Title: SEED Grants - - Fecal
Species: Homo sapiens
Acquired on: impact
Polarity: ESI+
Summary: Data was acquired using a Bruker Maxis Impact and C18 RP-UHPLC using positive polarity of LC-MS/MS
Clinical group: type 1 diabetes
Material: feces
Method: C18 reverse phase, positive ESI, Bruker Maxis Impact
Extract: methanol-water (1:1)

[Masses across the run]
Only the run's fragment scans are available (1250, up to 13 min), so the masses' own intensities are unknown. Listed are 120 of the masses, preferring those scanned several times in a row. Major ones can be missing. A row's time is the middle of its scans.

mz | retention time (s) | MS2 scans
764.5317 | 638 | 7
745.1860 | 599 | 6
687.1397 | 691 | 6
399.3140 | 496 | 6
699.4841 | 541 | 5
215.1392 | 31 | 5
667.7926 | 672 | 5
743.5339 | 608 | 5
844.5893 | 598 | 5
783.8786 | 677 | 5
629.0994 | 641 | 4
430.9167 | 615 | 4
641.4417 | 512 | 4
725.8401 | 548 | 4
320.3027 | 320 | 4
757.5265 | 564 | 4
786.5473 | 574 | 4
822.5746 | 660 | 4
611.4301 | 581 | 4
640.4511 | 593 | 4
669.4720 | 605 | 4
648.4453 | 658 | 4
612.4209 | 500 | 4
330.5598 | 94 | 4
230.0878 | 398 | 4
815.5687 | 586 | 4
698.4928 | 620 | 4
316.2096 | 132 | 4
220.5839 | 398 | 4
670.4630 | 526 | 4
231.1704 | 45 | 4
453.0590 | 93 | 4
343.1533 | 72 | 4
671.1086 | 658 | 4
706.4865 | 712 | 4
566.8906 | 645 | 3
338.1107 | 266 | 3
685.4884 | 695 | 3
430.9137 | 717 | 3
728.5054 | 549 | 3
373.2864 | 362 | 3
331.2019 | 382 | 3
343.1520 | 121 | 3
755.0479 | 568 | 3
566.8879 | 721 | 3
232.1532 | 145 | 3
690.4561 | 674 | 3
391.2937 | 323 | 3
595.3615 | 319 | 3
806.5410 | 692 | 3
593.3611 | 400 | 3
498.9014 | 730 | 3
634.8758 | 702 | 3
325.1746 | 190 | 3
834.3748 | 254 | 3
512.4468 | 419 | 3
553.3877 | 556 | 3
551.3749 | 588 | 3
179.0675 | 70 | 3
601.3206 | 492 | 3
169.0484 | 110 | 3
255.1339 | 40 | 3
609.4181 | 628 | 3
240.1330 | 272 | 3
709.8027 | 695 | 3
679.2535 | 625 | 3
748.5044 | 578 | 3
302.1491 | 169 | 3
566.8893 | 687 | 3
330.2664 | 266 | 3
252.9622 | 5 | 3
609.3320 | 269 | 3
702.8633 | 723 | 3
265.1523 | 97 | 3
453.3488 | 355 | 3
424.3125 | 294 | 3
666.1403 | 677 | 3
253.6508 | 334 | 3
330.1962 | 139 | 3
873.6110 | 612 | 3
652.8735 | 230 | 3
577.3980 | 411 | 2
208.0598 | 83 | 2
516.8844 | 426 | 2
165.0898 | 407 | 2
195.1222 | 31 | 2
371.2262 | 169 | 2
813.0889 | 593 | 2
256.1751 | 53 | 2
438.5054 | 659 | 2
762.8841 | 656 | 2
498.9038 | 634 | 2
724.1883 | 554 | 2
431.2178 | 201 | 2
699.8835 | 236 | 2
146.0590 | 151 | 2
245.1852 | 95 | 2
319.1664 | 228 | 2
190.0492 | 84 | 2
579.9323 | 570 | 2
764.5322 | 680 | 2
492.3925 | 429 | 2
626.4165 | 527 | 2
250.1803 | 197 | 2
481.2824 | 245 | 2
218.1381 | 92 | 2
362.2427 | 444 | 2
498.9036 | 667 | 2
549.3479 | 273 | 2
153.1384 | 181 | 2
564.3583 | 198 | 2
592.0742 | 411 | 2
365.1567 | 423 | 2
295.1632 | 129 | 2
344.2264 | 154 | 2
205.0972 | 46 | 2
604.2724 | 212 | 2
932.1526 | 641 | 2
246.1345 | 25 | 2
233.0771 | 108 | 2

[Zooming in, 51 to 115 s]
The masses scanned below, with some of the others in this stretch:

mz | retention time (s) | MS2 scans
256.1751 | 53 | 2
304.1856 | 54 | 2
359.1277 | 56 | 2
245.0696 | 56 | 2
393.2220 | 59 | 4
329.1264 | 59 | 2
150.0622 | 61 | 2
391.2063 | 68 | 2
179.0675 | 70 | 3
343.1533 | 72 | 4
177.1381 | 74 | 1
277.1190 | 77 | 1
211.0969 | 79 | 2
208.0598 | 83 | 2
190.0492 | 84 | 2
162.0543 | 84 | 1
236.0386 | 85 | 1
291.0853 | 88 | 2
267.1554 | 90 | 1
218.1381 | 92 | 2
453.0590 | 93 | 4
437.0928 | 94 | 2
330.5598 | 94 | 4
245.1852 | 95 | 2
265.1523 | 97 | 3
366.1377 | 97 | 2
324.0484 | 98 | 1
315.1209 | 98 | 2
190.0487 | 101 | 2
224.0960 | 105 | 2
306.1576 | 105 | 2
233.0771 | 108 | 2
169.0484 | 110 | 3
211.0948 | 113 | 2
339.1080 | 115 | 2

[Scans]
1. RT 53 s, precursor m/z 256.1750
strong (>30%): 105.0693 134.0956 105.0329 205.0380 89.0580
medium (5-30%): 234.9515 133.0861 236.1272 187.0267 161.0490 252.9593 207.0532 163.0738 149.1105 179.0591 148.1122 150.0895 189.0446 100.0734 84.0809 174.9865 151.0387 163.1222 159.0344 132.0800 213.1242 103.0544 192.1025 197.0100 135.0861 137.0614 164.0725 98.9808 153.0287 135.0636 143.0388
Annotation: Ion formula probably C10H26NO6+. This scan alone may not settle the call.

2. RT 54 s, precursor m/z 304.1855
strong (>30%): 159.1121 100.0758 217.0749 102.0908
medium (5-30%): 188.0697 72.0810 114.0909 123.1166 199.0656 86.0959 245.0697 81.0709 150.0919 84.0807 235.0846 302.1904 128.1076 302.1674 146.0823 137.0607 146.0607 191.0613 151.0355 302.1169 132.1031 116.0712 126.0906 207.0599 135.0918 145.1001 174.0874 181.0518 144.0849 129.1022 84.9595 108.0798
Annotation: By mass alone: 116.0712 C5H10NO2+, 86.0959 C5H12N+, 84.0807 C5H10N+, 81.0709 C6H9+, 72.0810 C4H10N+.

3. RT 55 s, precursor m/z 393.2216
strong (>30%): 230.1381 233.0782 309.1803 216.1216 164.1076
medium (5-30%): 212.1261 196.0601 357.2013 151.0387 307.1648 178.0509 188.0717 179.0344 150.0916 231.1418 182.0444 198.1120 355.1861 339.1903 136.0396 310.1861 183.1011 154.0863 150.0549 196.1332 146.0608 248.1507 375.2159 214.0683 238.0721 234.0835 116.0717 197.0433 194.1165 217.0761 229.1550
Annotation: Ion formula probably C17H33N2O8+. This scan alone may not settle the call. Estimated probability 0.67.
Peaks: 116.0717: C5H10NO2+ | 136.0396: C7H6NO2+ | 146.0608: C9H8NO+ | 150.0549: C8H8NO2+ | 150.0916: C9H12NO+ | 151.0387: C8H7O3+ | 154.0863: C8H12NO2+ | 164.1076: C10H14NO+ | 178.0509: C9H8NO3+ | 179.0344: C9H7O4+ | 182.0444: C8H8NO4+ | 183.1011: C10H15O3+ | 188.0717: C11H10NO2+ | 194.1165: C11H16NO2+ | 196.0601: C9H10NO4+ | 196.1332: C11H18NO2+ | 197.0433: C9H9O5+ | 198.1120: C10H16NO3+ | 212.1261: C11H18NO3+ | 216.1216: C10H18NO4+ | 229.1550: C11H21N2O3+ | 230.1381: C11H20NO4+ | 233.0782: C8H13N2O6+ | 248.1507: C11H22NO5+ | 307.1648: C16H23N2O4+ | 309.1803: C16H25N2O4+ | 339.1903: C17H27N2O5+ (3 H2O lost) | 357.2013: C17H29N2O6+ (2 H2O lost) | 375.2159: C17H31N2O7+ (H2O lost)

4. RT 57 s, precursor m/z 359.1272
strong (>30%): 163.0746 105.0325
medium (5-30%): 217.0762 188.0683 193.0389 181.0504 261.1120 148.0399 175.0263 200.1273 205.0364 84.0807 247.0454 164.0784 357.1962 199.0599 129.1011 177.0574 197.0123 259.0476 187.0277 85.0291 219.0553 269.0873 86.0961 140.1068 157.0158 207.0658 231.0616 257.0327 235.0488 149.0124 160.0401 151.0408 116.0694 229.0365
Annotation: By mass alone: 116.0694 C5H10NO2+, 86.0961 C5H12N+, 85.0291 C4H5O2+, 84.0807 C5H10N+.

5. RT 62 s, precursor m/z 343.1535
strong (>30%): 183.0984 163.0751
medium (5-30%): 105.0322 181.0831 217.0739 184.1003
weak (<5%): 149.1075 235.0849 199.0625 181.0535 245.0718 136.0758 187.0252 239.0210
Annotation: Ion formula probably C20H23O5+. Some main peaks are unassigned, so the spectrum may be mixed.

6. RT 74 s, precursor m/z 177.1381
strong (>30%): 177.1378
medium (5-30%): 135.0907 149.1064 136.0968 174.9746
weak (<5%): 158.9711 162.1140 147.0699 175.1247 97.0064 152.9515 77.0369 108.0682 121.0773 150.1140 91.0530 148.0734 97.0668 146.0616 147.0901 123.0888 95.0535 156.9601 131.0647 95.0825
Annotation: C11H17N2+; most likely C11H16N2 as [M+H]+. No structure assigned. Estimated probability 0.76.
Peaks: 77.0369: C6H5+ | 91.0530: C7H7+ (C4H10N2 lost) | 121.0773: C7H9N2+ (C4H8 lost) | 135.0907: C8H11N2+ (C3H6 lost) | 147.0901: C9H11N2+ (C2H6 lost) | 149.1064: C9H13N2+ (C2H4 lost) | 177.1378: precursor

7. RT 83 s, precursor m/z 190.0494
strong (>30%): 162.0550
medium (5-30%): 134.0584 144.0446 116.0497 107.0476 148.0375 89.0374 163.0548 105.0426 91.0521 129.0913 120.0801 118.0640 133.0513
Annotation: Ion formula C10H8NO3+; adduct and structure open. Estimated probability 1.00.
Peaks: 89.0374: C7H5+ | 107.0476: C7H7O+ (C3HNO2 lost) | 116.0497: C8H6N+ (C2H2O3 lost) | 118.0640: C8H8N+ (C2O3 lost) | 134.0584: C8H8NO+ (C2O2 lost) | 144.0446: C9H6NO+ (CH2O2 lost) | 148.0375: C8H6NO2+ (C2H2O lost) | 162.0550: C9H8NO2+ (CO lost)

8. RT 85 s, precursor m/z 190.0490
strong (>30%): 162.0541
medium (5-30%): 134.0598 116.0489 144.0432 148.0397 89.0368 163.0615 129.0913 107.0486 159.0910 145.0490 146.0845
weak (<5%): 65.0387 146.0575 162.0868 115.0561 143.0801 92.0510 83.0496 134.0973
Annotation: Ion formula C10H8NO3+; adduct and structure open. Estimated probability 1.00.
Peaks: 65.0387: C5H5+ | 89.0368: C7H5+ | 107.0486: C7H7O+ (C3HNO2 lost) | 116.0489: C8H6N+ (C2H2O3 lost) | 134.0598: C8H8NO+ (C2O2 lost) | 144.0432: C9H6NO+ (CH2O2 lost) | 148.0397: C8H6NO2+ (C2H2O lost) | 162.0541: C9H8NO2+ (CO lost)

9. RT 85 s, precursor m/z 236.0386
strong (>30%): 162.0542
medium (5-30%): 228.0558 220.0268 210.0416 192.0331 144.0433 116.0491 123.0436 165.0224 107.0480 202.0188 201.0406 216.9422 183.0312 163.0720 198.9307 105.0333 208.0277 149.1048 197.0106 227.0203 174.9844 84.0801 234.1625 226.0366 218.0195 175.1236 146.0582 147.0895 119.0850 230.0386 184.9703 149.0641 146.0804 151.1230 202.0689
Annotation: Tentative formulas, best first: C11H10NO3S+ 0.48.

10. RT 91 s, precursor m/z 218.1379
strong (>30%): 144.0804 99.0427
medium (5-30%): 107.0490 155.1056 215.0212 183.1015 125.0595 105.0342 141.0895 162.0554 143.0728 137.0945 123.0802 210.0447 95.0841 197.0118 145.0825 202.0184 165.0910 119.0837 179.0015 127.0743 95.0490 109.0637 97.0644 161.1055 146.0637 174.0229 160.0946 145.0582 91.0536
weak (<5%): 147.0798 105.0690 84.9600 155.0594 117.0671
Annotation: Ion formula C10H20NO4+; adduct and structure open. Estimated probability 0.93.
Peaks: 91.0536: C7H7+ | 95.0490: C6H7O+ | 95.0841: C7H11+ | 97.0644: C6H9O+ | 99.0427: C5H7O2+ | 105.0342: C7H5O+ | 105.0690: C8H9+ | 107.0490: C7H7O+ | 109.0637: C7H9O+ | 119.0837: C9H11+ | 123.0802: C8H11O+ | 125.0595: C7H9O2+ | 127.0743: C7H11O2+ (C3H9NO2 lost) | 137.0945: C9H13O+ | 141.0895: C8H13O2+ (C2H7NO2 lost) | 147.0798: C10H11O+ | 155.1056: C9H15O2+ (CH5NO2 lost) | 165.0910: C10H13O2+ (2 H2O + NH3 lost) | 183.1015: C10H15O3+ (H2O + NH3 lost)

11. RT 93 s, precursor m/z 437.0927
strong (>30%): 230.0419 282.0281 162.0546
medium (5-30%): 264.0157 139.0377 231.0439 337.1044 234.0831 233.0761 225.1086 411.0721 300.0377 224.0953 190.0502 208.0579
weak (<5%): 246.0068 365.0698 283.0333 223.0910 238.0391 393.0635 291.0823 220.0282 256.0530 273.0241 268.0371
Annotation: Ion formula probably C20H18N2NaO8+. Estimated probability 0.87.
Peaks: 162.0546: C9H8NO2+ | 190.0502: C10H8NO3+ | 365.0698: C17H14N2NaO6+ (C3H4O2 lost)

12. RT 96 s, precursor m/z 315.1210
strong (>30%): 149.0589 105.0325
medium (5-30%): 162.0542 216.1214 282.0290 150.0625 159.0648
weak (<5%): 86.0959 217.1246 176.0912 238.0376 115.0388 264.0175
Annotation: Tentatively Diethylene glycol dibenzoate, O=C(OCCOCCOC(=O)c1ccccc1)c1ccccc1 (C18H18O5, [M+H]+). This scan alone may not settle the call. Estimated probability 0.62.
Peaks: 105.0325: C7H5O+ | 149.0589: C9H9O2+ | 159.0648: C7H11O4+
Candidates for C18H18O5 [M+H]+, with the chance of each: Diethylene glycol dibenzoate, O=C(OCCOCCOC(=O)c1ccccc1)c1ccccc1 (0.62) | something else (0.38)

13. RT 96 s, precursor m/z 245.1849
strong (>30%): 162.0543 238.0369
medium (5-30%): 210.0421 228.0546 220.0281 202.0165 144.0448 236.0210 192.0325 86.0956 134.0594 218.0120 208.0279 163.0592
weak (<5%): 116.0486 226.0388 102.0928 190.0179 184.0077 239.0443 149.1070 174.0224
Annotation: Ion formula probably C12H25N2O3+. This scan alone may not settle the call. Some main peaks are unassigned, so the spectrum may be mixed.

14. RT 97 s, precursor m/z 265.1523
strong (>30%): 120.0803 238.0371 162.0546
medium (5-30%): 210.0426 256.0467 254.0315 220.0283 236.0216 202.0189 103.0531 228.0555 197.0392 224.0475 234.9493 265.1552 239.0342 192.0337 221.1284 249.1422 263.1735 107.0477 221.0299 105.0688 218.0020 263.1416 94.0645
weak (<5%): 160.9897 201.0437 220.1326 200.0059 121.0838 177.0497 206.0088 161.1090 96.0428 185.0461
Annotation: Ion formula C14H21N2O3+; adduct and structure open. This scan alone may not settle the call. Some main peaks are unassigned, so the spectrum may be mixed.

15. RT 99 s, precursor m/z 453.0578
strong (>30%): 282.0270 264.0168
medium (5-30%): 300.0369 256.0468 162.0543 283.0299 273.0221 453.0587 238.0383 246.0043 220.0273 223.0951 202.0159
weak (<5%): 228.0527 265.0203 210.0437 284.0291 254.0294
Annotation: Tentative formulas, best first: C18H17N2O10S+ 0.09.

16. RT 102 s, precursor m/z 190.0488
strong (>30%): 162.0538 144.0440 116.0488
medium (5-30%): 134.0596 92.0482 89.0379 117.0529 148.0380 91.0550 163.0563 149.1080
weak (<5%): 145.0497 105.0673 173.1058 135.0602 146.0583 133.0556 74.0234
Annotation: Tentative: Kynurenic acid (C10H7NO3, [M+H]+), O=C(O)c1cc(=O)c2ccccc2[nH]1, or a close isomer. Ambiguous: 1-oxo-1,2-dihydroisoquinoline-3-carboxylic acid (O=C(O)c1cc2ccccc2c(=O)[nH]1) fits too.
Peaks: 89.0379: C7H5+ | 116.0488: C8H6N+ (C2H2O3 lost) | 134.0596: C8H8NO+ (C2O2 lost) | 144.0440: C9H6NO+ (CH2O2 lost) | 162.0538: C9H8NO2+ (CO lost)

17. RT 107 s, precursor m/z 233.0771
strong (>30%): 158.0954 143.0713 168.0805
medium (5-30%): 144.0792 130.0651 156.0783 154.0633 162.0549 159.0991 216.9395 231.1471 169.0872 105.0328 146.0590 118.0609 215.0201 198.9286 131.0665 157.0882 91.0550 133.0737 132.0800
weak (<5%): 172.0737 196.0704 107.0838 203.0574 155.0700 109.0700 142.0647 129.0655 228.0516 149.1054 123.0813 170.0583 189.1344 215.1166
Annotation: Tentative formulas, best first: C12H13N2OS+ 0.17.

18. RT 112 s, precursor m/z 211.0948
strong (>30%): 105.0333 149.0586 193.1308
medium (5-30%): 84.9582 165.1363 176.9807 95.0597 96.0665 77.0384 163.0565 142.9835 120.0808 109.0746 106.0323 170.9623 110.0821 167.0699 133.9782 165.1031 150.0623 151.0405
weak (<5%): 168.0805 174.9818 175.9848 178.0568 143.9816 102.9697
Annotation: Tentatively 2-(2-Hydroxyethoxy)ethyl benzoate, O=C(OCCOCCO)c1ccccc1 (C11H14O4, [M+H]+). Estimated probability 0.66. Likely class: Benzene and substituted derivatives. This scan alone may not settle the call.
Peaks: 77.0384: C6H5+ | 105.0333: C7H5O+ | 149.0586: C9H9O2+ (C2H6O2 lost) | 151.0405: C8H7O3+ (C3H8O lost) | 167.0699: C9H11O3+ (C2H4O lost)
Candidates for C11H14O4 [M+H]+, with the chance of each: 2-(2-Hydroxyethoxy)ethyl benzoate, O=C(OCCOCCO)c1ccccc1 (0.66) | something else (0.34)

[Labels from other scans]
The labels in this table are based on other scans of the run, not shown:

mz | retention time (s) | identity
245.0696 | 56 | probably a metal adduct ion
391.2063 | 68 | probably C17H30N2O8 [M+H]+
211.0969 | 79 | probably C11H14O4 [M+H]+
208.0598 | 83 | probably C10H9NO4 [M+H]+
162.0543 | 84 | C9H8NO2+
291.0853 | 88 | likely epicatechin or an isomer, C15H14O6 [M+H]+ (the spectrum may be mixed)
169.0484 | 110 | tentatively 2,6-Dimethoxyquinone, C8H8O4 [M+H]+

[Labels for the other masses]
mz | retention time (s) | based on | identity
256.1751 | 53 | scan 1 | tentatively C10H26NO6+
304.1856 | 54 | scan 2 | unknown
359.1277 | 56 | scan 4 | unknown
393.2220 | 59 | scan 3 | tentatively C17H33N2O8+
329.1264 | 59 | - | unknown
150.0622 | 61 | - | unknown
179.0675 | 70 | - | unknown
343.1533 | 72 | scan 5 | tentatively C20H23O5+ (the spectrum may be mixed)
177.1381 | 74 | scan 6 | probably C11H16N2 [M+H]+
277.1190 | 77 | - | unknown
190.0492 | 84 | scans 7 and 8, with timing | probably [M+H-H2O]+ of the molecule that gives 208.0598 (C10H9NO4)
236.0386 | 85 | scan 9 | unknown
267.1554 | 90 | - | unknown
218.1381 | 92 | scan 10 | C10H20NO4+
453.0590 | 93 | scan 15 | unknown
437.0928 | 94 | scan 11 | tentatively C20H18N2NaO8+
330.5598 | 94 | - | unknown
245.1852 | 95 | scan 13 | tentatively C12H25N2O3+ (the spectrum may be mixed)
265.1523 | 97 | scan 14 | probably C14H21N2O3+ (the spectrum may be mixed)
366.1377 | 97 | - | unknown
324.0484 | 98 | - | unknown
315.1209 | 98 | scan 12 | tentatively Diethylene glycol dibenzoate, C18H18O5 [M+H]+, usually a lab contaminant
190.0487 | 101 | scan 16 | tentatively Kynurenic acid or an isomer, C10H7NO3 [M+H]+
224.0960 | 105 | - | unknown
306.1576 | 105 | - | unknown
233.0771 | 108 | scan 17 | unknown
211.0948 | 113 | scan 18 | tentatively 2-(2-Hydroxyethoxy)ethyl benzoate, C11H14O4 [M+H]+, usually a lab contaminant
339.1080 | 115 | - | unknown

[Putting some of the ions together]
- At 83 s, 2 masses probably come from one molecule, C10H9NO4: 208.0598 [M+H]+ and 190.0492 [M+H-H2O]+.